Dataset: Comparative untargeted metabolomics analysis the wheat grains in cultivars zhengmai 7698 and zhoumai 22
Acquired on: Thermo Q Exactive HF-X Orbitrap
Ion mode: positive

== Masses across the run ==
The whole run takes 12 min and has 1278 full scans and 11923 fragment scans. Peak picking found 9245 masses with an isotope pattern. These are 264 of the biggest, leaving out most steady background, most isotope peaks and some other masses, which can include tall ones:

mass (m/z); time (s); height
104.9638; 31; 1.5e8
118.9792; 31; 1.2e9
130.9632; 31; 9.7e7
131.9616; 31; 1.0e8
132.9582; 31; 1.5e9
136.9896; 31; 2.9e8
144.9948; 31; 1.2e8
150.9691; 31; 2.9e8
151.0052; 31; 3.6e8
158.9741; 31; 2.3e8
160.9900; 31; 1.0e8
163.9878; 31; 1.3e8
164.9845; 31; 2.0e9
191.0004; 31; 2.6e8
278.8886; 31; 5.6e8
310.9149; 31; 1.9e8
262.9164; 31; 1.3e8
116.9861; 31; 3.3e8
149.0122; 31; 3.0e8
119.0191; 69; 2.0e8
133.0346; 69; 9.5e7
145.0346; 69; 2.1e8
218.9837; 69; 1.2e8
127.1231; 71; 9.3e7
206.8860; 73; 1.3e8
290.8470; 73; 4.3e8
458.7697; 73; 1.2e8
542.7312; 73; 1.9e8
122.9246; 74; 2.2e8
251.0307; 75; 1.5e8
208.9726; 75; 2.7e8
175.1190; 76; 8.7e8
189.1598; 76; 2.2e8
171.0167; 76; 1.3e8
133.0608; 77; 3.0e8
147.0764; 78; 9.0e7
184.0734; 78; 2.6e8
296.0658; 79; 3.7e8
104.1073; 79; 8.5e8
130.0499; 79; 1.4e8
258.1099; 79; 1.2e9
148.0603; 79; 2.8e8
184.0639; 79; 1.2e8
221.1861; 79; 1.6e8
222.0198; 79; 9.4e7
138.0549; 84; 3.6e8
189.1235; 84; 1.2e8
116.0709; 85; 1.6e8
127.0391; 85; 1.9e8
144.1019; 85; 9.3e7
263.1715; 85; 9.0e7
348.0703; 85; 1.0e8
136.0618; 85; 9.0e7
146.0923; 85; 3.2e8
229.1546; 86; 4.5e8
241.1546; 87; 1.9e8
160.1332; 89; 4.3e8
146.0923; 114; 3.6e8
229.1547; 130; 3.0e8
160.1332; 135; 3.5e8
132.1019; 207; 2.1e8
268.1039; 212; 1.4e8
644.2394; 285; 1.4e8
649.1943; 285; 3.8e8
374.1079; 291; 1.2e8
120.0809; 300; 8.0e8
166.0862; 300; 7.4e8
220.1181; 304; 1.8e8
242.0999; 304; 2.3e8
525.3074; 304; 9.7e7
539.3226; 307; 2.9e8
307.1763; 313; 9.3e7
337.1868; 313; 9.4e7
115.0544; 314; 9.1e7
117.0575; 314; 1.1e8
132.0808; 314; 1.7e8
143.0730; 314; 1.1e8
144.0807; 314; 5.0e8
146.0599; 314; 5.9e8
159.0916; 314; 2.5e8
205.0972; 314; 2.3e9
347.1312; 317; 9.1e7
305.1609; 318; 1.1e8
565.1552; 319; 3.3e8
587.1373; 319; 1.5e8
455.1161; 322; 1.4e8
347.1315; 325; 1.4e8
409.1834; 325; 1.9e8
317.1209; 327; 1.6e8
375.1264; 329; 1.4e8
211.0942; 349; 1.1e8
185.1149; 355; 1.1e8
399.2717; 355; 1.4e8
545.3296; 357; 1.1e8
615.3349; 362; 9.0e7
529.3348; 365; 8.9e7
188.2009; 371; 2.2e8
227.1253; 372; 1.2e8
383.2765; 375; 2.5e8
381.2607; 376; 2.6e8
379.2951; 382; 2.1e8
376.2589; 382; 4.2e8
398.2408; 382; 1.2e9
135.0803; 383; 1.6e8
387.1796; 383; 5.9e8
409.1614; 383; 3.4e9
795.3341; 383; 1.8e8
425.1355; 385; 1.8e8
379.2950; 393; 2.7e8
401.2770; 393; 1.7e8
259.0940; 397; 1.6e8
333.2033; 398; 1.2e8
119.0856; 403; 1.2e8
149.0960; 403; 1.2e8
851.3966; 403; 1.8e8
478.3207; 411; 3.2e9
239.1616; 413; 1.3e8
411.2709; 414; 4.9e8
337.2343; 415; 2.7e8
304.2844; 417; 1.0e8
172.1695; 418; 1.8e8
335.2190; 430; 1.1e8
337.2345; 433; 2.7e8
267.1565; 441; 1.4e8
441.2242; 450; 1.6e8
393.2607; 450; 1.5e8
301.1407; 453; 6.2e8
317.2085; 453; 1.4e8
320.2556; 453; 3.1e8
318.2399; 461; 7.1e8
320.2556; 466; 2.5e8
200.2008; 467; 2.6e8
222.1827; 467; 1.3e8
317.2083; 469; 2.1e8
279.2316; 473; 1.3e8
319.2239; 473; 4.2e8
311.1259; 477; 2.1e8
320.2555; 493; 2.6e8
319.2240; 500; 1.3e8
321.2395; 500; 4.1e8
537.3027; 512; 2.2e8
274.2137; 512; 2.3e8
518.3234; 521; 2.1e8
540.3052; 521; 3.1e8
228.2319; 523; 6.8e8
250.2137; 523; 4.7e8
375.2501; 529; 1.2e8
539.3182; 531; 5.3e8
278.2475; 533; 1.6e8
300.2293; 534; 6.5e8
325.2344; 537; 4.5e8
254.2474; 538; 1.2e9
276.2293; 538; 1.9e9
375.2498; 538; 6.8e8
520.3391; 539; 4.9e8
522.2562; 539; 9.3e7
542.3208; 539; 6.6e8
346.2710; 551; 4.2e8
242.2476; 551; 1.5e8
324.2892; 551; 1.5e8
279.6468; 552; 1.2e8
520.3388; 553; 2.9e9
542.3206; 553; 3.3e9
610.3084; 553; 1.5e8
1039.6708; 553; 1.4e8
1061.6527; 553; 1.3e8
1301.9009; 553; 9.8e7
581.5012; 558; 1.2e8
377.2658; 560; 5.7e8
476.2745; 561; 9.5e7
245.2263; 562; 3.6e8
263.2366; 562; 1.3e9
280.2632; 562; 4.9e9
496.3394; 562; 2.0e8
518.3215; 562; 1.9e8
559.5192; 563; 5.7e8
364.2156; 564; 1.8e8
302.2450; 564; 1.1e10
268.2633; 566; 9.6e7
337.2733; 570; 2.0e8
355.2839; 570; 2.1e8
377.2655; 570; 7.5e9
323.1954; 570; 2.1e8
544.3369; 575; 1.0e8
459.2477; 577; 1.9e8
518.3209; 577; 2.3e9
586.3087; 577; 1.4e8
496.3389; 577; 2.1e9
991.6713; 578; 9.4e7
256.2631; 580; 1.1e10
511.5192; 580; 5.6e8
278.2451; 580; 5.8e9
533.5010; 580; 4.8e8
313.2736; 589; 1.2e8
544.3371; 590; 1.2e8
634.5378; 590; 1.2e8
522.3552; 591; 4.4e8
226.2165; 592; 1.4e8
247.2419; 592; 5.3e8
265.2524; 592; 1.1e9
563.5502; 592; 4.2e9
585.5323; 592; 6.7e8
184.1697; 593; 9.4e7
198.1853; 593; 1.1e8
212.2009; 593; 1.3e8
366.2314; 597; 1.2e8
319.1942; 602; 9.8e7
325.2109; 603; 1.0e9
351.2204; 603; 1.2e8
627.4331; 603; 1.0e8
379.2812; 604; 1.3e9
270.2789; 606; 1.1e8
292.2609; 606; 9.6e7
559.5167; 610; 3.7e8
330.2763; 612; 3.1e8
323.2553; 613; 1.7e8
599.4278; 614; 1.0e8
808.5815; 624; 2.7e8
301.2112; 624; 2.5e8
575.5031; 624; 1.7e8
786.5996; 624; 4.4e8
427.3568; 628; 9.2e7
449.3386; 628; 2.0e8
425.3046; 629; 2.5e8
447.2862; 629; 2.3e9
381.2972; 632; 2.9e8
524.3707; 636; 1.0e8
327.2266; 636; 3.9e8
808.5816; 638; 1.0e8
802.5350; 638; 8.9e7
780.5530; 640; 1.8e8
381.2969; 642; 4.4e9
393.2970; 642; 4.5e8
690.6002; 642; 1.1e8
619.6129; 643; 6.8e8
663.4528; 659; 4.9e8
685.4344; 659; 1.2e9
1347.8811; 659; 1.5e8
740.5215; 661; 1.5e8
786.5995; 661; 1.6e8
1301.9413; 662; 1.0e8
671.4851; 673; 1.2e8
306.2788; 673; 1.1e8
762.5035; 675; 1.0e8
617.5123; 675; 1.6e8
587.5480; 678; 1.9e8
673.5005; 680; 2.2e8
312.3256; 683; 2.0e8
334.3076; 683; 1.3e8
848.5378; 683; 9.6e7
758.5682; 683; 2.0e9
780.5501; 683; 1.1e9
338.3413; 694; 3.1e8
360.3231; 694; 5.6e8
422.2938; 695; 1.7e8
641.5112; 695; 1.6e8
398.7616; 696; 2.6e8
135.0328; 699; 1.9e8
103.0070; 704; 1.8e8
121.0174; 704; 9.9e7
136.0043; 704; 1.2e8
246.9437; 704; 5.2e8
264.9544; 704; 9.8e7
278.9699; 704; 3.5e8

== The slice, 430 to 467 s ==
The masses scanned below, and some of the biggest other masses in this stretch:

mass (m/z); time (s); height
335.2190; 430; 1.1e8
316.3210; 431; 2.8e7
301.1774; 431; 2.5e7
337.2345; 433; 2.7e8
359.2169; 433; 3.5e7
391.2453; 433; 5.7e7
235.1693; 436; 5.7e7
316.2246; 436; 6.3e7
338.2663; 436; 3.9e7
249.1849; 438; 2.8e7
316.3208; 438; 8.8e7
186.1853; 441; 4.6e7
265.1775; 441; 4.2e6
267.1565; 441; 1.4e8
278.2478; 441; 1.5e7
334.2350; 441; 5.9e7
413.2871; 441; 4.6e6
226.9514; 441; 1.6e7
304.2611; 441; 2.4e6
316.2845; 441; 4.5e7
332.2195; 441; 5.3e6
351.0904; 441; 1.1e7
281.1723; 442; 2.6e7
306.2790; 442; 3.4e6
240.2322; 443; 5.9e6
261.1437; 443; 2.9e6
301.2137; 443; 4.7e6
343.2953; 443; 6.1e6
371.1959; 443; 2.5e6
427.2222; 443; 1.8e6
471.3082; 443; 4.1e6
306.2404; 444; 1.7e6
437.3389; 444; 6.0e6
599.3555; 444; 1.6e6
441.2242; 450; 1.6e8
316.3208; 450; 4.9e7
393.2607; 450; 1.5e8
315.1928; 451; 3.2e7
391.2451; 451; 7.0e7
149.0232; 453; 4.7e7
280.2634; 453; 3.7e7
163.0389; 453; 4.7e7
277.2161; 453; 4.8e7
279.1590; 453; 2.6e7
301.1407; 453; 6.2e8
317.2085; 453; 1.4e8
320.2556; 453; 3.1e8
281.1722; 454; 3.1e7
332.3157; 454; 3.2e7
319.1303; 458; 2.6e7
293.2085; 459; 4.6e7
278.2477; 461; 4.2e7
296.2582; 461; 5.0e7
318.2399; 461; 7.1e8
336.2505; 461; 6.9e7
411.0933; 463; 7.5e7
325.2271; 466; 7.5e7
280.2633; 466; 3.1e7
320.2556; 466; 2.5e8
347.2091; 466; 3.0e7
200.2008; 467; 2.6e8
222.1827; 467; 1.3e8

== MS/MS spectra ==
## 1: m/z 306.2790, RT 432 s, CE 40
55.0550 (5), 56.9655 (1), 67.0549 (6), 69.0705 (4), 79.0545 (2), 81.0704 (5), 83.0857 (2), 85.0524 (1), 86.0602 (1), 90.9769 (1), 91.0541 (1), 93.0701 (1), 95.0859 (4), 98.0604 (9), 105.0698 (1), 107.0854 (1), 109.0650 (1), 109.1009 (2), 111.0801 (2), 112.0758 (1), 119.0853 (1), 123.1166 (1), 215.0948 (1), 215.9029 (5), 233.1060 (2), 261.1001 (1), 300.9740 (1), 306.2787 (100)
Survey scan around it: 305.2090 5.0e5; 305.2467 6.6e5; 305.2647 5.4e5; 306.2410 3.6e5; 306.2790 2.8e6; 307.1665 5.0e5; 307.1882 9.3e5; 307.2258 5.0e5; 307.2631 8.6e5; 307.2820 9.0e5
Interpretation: Ion formula C20H36NO+; adduct and structure open. Estimated probability 0.99.
Peak assignments: 306.2787: C20H36NO+ (precursor); 123.1166: C9H15+; 119.0853: C9H11+; 112.0758: C6H10NO+; 111.0801: C7H11O+; 109.1009: C8H13+; 109.0650: C7H9O+; 107.0854: C8H11+; 105.0698: C8H9+; 98.0604: C5H8NO+; 95.0859: C7H11+; 93.0701: C7H9+; 91.0541: C7H7+; 86.0602: C4H8NO+; 83.0857: C6H11+; 81.0704: C6H9+; 79.0545: C6H7+; 69.0705: C5H9+; 67.0549: C5H7+; 55.0550: C4H7+

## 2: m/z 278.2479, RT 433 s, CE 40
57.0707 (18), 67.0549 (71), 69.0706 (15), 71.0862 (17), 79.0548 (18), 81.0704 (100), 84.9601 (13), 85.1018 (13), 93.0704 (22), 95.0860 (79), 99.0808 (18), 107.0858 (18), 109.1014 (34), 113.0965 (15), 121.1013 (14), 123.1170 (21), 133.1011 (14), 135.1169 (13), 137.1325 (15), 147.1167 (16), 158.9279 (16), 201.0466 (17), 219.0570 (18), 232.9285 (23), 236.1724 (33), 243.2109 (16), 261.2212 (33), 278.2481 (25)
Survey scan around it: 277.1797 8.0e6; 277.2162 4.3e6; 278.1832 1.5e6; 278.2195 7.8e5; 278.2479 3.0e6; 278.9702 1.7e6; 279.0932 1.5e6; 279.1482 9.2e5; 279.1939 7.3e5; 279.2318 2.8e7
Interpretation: Ion formula C18H32NO+; adduct and structure open. Estimated probability 0.98.
Peak assignments: 278.2481: C18H32NO+ (precursor); 261.2212: C18H29O+; 243.2109: C18H27+; 147.1167: C11H15+; 137.1325: C10H17+; 135.1169: C10H15+; 133.1011: C10H13+; 123.1170: C9H15+; 121.1013: C9H13+; 113.0965: C7H13O+; 109.1014: C8H13+; 107.0858: C8H11+; 99.0808: C6H11O+; 95.0860: C7H11+; 93.0704: C7H9+; 85.1018: C6H13+; 81.0704: C6H9+; 79.0548: C6H7+; 71.0862: C5H11+; 69.0706: C5H9+; 67.0549: C5H7+; 57.0707: C4H9+

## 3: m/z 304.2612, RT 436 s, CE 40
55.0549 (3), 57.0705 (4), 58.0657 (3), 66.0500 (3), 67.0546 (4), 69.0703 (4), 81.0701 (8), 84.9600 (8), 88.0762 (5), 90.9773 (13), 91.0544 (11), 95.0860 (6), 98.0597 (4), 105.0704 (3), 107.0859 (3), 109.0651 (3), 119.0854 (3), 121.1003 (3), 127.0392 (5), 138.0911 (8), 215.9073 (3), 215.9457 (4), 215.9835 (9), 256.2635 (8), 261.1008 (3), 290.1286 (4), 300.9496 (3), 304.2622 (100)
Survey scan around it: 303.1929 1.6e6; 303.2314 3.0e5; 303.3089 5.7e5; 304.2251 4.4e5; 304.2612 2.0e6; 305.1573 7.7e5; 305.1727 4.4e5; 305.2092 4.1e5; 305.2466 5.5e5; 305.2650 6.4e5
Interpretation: Ion formula C18H35NNaO+; adduct and structure open. This ion alone may not settle the call.

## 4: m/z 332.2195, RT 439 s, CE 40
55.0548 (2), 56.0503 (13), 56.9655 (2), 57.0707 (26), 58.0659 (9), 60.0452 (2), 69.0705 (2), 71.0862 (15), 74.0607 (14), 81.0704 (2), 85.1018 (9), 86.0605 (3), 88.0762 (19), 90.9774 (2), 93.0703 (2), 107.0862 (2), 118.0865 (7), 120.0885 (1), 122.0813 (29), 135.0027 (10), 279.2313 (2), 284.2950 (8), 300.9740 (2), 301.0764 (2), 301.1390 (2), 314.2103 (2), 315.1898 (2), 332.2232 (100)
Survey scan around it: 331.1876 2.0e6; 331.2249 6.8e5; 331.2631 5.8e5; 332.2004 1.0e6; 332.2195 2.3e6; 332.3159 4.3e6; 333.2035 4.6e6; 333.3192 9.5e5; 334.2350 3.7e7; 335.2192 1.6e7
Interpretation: Tentative composition C20H30NO3+. Estimated probability 0.63. The spectrum may be mixed.
Peak assignments: 332.2232: C20H30NO3+ (precursor); 122.0813: C4H12NO3+; 118.0865: C5H12NO2+; 107.0862: C8H11+; 93.0703: C7H9+; 88.0762: C4H10NO+; 86.0605: C4H8NO+; 85.1018: C6H13+; 81.0704: C6H9+; 74.0607: C3H8NO+; 71.0862: C5H11+; 69.0705: C5H9+; 60.0452: C2H6NO+; 58.0659: C3H8N+; 57.0707: C4H9+; 56.0503: C3H6N+; 55.0548: C4H7+

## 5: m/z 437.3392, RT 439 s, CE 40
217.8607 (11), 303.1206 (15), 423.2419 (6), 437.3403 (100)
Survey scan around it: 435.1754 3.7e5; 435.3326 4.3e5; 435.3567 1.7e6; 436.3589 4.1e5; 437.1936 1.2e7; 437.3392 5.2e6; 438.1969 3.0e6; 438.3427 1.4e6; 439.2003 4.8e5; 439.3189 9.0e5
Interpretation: Ion formula C28H46NaO2+; adduct and structure open. This ion alone may not settle the call. The spectrum may be mixed.

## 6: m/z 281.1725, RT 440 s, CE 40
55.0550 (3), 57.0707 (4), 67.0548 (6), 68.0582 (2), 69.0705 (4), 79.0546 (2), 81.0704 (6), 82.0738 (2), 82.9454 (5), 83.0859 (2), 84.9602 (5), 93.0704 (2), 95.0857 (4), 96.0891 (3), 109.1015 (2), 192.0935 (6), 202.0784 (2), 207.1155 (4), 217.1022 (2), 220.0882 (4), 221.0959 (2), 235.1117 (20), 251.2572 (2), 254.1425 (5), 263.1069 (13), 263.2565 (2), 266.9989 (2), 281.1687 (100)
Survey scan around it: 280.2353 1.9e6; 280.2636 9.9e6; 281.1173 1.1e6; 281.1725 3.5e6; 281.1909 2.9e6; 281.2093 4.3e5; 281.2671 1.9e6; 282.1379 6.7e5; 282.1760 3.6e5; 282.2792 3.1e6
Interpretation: Small ions: 109.1015 C8H13+, 95.0857 C7H11+, 83.0859 C6H11+, 81.0704 C6H9+, 79.0546 C6H7+, 69.0705 C5H9+, 67.0548 C5H7+, 57.0707 C4H9+, 55.0550 C4H7+. No confident formula. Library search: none. The spectrum may be mixed.

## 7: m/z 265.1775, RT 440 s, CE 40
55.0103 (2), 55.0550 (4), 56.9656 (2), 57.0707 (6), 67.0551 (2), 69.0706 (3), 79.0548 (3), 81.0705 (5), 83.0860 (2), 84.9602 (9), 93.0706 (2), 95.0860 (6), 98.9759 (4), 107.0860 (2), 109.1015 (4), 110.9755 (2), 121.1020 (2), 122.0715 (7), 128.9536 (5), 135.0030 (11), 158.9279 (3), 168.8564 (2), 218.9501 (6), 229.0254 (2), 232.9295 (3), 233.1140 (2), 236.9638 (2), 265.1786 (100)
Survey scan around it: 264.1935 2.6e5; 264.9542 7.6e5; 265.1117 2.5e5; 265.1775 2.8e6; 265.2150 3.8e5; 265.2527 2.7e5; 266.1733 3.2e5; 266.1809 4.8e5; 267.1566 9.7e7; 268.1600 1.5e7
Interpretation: Tentative composition C14H26NaO3+.

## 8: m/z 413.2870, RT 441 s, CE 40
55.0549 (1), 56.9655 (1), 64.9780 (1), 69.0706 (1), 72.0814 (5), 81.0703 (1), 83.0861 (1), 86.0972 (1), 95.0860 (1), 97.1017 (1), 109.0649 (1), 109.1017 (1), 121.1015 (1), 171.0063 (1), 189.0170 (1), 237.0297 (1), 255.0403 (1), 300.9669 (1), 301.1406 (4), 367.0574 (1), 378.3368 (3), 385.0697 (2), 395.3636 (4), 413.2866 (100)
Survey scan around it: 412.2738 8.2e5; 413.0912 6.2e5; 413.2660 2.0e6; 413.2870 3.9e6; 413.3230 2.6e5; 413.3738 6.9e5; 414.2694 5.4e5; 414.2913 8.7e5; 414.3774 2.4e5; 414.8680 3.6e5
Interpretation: Small ions: 121.1015 C9H13+, 109.1017 C8H13+, 109.0649 C7H9O+, 97.1017 C7H13+, 95.0860 C7H11+, 86.0972 C5H12N+, 83.0861 C6H11+, 81.0703 C6H9+, 72.0814 C4H10N+, 69.0706 C5H9+, 55.0549 C4H7+. No confident formula. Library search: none. The spectrum may be mixed.

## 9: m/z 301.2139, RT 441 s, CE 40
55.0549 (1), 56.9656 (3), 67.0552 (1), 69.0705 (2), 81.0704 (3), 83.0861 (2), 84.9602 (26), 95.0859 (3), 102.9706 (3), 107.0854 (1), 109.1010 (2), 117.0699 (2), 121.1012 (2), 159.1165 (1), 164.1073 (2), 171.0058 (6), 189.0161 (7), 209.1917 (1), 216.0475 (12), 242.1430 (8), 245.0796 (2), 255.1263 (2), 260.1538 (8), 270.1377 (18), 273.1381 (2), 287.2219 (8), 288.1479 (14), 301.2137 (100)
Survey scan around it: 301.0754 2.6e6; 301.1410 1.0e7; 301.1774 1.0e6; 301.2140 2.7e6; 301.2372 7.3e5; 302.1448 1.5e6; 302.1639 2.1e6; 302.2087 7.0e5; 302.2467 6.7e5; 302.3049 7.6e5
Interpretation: Ion formula C18H30NaO2+; adduct and structure open. This ion alone may not settle the call. The spectrum may be mixed.

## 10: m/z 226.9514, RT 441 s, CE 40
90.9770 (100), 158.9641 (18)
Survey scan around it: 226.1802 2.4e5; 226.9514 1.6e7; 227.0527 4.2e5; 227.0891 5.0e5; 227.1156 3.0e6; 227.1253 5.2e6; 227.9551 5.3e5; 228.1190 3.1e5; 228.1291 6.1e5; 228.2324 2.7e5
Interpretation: Reads as salt cluster ion. Estimated probability 0.65.

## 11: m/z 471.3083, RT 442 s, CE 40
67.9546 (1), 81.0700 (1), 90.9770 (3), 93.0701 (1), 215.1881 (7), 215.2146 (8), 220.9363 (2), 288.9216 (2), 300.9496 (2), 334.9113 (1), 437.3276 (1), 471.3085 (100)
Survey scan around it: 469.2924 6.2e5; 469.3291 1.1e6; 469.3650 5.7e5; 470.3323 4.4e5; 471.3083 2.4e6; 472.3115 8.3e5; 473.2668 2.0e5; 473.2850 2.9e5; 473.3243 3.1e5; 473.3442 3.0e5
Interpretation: Small ions: 93.0701 C7H9+, 81.0700 C6H9+. No confident formula. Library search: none.

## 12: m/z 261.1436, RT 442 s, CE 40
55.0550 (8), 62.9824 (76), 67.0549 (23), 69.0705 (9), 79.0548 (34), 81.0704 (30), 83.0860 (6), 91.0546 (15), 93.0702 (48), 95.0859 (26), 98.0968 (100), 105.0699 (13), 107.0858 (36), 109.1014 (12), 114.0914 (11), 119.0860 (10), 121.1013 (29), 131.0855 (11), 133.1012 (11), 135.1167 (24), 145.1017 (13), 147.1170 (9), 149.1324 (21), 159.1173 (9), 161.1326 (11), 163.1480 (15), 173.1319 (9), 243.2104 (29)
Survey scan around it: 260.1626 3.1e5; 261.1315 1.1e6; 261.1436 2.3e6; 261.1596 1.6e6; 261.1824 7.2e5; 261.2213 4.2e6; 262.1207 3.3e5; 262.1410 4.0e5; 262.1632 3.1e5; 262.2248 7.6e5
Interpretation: Small ions: 161.1326 C12H17+, 159.1173 C12H15+, 149.1324 C11H17+, 147.1170 C11H15+, 145.1017 C11H13+, 135.1167 C10H15+, 133.1012 C10H13+, 131.0855 C10H11+, 121.1013 C9H13+, 119.0860 C9H11+, 109.1014 C8H13+, 107.0858 C8H11+, 105.0699 C8H9+, 98.0968 C6H12N+, 95.0859 C7H11+, 93.0702 C7H9+, 91.0546 C7H7+, 83.0860 C6H11+, 81.0704 C6H9+, 79.0548 C6H7+, 69.0705 C5H9+, 67.0549 C5H7+, 55.0550 C4H7+. No confident formula. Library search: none. The spectrum may be mixed.

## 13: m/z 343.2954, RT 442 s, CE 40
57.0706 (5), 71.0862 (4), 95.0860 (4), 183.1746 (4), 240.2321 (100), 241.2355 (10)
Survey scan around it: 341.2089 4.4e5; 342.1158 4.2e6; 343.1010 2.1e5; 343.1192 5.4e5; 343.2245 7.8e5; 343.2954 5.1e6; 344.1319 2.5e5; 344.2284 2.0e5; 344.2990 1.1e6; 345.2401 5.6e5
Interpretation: C19H38N2O3, seen as [M+H]+. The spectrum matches Lauramidopropyl betaine, CCCCCCCCCCCC(=O)NCCC[N+](C)(C)CC(=O)[O-] (MSI level 2). Chain, branch and double-bond positions are not determined.
Peak assignments: 240.2321: C15H30NO+; 183.1746: C12H23O+; 95.0860: C7H11+; 71.0862: C5H11+; 57.0706: C4H9+

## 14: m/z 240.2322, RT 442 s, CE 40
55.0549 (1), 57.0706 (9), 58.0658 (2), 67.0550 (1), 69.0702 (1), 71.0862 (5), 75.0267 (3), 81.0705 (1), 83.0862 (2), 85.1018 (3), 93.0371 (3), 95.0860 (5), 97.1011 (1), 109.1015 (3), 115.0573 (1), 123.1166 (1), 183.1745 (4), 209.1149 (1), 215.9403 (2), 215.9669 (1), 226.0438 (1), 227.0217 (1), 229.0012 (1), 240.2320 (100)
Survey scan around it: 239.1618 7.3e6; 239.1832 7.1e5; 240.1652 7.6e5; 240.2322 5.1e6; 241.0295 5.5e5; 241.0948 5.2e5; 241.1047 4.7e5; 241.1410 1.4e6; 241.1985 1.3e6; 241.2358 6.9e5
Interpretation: Ion formula C15H30NO+; adduct and structure open. Estimated probability 1.00.
Peak assignments: 240.2320: C15H30NO+ (precursor); 183.1745: C12H23O+; 123.1166: C9H15+; 109.1015: C8H13+; 97.1011: C7H13+; 95.0860: C7H11+; 85.1018: C6H13+; 83.0862: C6H11+; 81.0705: C6H9+; 71.0862: C5H11+; 69.0702: C5H9+; 67.0550: C5H7+; 58.0658: C3H8N+; 57.0706: C4H9+; 55.0549: C4H7+
Ranked candidates for C15H31NO2 [M+H-H2O]+: Lauric isopropanolamide, CCCCCCCCCCCC(=O)NCC(C)O 0.15; N-(3-hydroxypropyl)dodecanamide, CCCCCCCCCCCC(=O)NCCCO 0.08; none of these 0.77

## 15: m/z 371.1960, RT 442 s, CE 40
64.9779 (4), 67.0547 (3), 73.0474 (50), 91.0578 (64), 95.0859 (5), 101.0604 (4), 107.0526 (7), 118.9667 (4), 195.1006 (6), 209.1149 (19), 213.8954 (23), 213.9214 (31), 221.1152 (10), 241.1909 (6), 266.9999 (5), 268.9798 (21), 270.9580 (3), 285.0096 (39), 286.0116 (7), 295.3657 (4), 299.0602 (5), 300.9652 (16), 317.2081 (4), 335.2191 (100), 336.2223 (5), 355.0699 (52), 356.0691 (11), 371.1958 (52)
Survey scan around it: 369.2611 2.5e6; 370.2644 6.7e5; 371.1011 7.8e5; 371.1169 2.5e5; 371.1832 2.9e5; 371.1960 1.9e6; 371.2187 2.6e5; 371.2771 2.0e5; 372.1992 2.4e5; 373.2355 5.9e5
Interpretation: Reads as siloxane background ion. Estimated probability 0.95.

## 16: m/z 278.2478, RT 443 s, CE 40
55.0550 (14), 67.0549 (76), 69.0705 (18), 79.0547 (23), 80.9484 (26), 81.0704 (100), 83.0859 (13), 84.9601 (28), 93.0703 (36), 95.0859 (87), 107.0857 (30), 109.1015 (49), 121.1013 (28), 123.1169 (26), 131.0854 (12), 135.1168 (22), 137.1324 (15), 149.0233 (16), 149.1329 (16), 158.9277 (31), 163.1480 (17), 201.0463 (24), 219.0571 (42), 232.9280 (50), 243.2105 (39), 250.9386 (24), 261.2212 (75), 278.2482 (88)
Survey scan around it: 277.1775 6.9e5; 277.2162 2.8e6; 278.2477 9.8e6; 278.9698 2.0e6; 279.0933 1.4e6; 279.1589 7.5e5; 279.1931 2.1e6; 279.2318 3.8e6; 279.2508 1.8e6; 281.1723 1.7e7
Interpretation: Ion formula C18H32NO+; adduct and structure open. Estimated probability 0.96.
Peak assignments: 278.2482: C18H32NO+ (precursor); 261.2212: C18H29O+; 243.2105: C18H27+; 163.1480: C12H19+; 149.1329: C11H17+; 137.1324: C10H17+; 135.1168: C10H15+; 131.0854: C10H11+; 123.1169: C9H15+; 121.1013: C9H13+; 109.1015: C8H13+; 107.0857: C8H11+; 95.0859: C7H11+; 93.0703: C7H9+; 83.0859: C6H11+; 81.0704: C6H9+; 79.0547: C6H7+; 69.0705: C5H9+; 67.0549: C5H7+; 55.0550: C4H7+

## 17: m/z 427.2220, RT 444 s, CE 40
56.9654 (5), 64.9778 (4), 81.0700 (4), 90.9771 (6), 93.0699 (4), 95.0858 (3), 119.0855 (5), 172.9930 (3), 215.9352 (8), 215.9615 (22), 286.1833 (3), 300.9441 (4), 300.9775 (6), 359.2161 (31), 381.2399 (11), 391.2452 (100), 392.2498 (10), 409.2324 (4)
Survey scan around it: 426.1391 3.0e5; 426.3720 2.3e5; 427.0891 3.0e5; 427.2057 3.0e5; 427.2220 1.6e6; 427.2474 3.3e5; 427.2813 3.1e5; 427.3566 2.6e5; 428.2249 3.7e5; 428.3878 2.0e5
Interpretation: Neutral losses: HCl to 391.2452. Small ions: 119.0855 C9H11+. No confident formula. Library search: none. The spectrum may be mixed.

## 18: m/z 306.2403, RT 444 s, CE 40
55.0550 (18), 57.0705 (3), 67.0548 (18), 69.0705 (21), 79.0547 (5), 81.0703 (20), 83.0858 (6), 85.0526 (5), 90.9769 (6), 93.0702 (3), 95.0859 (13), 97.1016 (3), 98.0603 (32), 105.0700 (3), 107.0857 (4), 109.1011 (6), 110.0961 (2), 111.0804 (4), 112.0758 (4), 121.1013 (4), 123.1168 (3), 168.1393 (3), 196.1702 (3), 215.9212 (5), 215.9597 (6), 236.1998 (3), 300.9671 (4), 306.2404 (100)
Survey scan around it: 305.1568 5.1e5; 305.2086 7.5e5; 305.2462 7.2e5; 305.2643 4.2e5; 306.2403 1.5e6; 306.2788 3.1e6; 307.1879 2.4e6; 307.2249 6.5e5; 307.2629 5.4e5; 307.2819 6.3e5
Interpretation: Small ions: 168.1393 C10H18NO+, 123.1168 C9H15+, 110.0961 C7H12N+, 109.1011 C8H13+, 105.0700 C8H9+, 98.0603 C5H8NO+, 97.1016 C7H13+, 95.0859 C7H11+, 93.0702 C7H9+, 83.0858 C6H11+, 81.0703 C6H9+, 79.0547 C6H7+, 69.0705 C5H9+, 67.0548 C5H7+, 57.0705 C4H9+, 55.0550 C4H7+. No confident formula. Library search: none. The spectrum may be mixed.

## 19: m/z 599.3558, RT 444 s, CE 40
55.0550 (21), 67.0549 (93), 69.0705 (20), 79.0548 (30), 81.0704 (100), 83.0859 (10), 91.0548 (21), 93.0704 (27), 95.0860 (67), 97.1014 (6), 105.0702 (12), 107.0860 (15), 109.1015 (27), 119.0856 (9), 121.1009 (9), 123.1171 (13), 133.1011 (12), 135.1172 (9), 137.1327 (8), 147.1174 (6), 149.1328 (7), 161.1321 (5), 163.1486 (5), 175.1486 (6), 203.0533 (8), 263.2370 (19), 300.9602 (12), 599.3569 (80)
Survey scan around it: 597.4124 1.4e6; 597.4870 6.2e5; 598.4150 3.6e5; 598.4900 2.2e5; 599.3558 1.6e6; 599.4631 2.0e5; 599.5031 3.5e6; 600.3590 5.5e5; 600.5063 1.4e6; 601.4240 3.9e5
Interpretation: Small ions: 149.1328 C11H17+, 147.1174 C11H15+, 137.1327 C10H17+, 135.1172 C10H15+, 133.1011 C10H13+, 123.1171 C9H15+, 121.1009 C9H13+, 119.0856 C9H11+, 109.1015 C8H13+, 107.0860 C8H11+, 105.0702 C8H9+, 97.1014 C7H13+, 95.0860 C7H11+, 93.0704 C7H9+, 91.0548 C7H7+, 83.0859 C6H11+, 81.0704 C6H9+, 79.0548 C6H7+, 69.0705 C5H9+, 67.0549 C5H7+, 55.0550 C4H7+. Tentative formulas, best first: C33H52NaO8+, score 0.34; C35H51O8+, score 0.17. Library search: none. The spectrum may be mixed.

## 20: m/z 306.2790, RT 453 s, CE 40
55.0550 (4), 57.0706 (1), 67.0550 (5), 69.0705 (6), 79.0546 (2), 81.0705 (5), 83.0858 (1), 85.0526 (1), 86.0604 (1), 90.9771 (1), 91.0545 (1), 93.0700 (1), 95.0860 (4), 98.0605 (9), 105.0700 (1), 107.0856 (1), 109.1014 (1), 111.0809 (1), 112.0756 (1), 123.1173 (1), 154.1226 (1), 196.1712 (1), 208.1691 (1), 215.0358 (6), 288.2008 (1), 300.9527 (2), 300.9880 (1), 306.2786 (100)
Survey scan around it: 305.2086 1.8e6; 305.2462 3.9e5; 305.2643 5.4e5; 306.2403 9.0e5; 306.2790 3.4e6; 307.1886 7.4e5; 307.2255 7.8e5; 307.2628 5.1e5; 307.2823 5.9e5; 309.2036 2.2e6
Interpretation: Ion C20H36NO+, likely [M+H]+ of C20H35NO; structure open. Estimated probability 0.71.
Peak assignments: 306.2786: C20H36NO+ (precursor); 208.1691: C13H22NO+; 154.1226: C9H16NO+; 123.1173: C9H15+; 112.0756: C6H10NO+; 111.0809: C7H11O+; 109.1014: C8H13+; 107.0856: C8H11+; 105.0700: C8H9+; 98.0605: C5H8NO+; 95.0860: C7H11+; 93.0700: C7H9+; 91.0545: C7H7+; 86.0604: C4H8NO+; 83.0858: C6H11+; 81.0705: C6H9+; 79.0546: C6H7+; 69.0705: C5H9+; 67.0550: C5H7+; 57.0706: C4H9+; 55.0550: C4H7+

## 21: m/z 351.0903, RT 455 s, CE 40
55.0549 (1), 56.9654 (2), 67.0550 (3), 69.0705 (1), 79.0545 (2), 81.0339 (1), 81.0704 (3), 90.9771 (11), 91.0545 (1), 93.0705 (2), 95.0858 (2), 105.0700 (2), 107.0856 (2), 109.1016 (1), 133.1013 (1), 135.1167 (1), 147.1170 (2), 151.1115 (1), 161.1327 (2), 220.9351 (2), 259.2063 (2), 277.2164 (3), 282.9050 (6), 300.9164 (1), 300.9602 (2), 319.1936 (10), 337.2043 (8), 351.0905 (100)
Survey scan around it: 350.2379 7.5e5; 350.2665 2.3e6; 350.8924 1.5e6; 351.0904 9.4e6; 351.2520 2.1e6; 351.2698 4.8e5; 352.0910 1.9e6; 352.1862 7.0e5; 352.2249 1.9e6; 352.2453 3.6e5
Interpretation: Small ions: 161.1327 C12H17+, 147.1170 C11H15+, 135.1167 C10H15+, 133.1013 C10H13+, 109.1016 C8H13+, 107.0856 C8H11+, 105.0700 C8H9+, 95.0858 C7H11+, 93.0705 C7H9+, 91.0545 C7H7+, 81.0704 C6H9+, 81.0339 C5H5O+, 79.0545 C6H7+, 69.0705 C5H9+, 67.0550 C5H7+, 55.0549 C4H7+. No confident formula. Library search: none.

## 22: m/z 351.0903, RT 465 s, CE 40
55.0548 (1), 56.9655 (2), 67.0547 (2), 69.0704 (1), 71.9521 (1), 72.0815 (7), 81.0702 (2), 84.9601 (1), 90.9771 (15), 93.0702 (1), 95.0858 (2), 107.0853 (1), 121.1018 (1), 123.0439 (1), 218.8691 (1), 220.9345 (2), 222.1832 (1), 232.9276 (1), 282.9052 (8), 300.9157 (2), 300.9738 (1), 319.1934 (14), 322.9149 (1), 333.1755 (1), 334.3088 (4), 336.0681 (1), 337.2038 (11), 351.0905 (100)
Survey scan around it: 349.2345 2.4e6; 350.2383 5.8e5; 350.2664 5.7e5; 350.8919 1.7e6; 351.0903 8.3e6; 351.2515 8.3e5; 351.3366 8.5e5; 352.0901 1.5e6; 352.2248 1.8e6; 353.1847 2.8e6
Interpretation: Small ions: 95.0858 C7H11+, 81.0702 C6H9+, 72.0815 C4H10N+, 69.0704 C5H9+, 67.0547 C5H7+. No confident formula. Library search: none.

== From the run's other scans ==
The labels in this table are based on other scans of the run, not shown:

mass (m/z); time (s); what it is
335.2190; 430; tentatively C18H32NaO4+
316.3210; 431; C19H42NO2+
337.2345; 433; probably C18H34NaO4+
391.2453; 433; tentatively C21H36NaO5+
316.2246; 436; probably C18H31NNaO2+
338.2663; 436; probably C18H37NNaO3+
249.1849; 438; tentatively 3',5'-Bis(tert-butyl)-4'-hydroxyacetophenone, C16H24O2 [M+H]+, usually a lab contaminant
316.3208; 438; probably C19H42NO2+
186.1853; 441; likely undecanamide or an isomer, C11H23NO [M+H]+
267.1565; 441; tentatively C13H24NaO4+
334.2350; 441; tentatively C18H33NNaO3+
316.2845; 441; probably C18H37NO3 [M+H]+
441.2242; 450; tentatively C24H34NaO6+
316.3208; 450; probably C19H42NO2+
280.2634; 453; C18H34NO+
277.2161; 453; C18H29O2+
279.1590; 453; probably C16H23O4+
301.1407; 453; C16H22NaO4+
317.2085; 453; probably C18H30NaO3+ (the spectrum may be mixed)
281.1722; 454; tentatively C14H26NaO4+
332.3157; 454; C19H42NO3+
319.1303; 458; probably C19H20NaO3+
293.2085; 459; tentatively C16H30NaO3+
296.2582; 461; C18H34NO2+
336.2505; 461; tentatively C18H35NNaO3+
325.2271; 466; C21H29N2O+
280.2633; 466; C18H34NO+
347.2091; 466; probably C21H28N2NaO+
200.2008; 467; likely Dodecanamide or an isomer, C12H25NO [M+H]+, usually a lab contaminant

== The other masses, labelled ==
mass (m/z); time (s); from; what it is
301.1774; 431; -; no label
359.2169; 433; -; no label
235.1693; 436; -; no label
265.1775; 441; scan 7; tentatively C14H26NaO3+
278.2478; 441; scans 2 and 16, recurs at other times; C18H32NO+ (perhaps background, or a peak's tail)
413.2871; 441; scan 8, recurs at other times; no label (perhaps background, or a peak's tail)
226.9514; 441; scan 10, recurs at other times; probably a salt cluster ion (perhaps background, or a peak's tail)
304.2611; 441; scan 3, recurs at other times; probably C18H35NNaO+ (perhaps background, or a peak's tail)
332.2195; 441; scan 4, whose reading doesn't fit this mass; no label
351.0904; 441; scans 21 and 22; no label
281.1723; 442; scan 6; no label
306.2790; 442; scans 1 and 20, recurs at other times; probably C20H35NO [M+H]+ (perhaps background, or a peak's tail)
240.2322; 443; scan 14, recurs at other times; C15H30NO+ (perhaps background, or a peak's tail)
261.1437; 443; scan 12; no label
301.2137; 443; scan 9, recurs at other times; probably C18H30NaO2+ (the spectrum may be mixed) (perhaps background, or a peak's tail)
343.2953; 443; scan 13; putatively Lauramidopropyl betaine or an isomer, C19H38N2O3 [M+H]+, usually a lab contaminant
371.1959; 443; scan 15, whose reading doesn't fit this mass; no label
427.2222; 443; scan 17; no label
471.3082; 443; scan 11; no label
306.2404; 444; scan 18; no label
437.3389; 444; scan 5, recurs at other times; probably C28H46NaO2+ (the spectrum may be mixed) (perhaps background, or a peak's tail)
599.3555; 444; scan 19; no label
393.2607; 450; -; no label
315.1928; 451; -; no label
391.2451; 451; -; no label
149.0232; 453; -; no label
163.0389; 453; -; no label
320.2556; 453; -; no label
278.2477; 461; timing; probably [M+H-H2O]+ of the molecule that gives 296.2582 (C18H33NO2)
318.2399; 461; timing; probably [M+Na]+ of the molecule that gives 296.2582 (C18H33NO2)
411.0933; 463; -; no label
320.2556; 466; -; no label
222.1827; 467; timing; probably [M+Na]+ of the molecule that gives 200.2008 (likely Dodecanamide or an isomer), usually a lab contaminant

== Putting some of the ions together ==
- At 461 s, 3 masses probably come from one molecule, C18H33NO2: 296.2582 [M+H]+, 318.2399 [M+Na]+ and 278.2477 [M+H-H2O]+.
- At 467 s, 2 masses probably come from one molecule, likely Dodecanamide or an isomer (C12H25NO), usually a lab contaminant: 200.2008 [M+H]+ and 222.1827 [M+Na]+.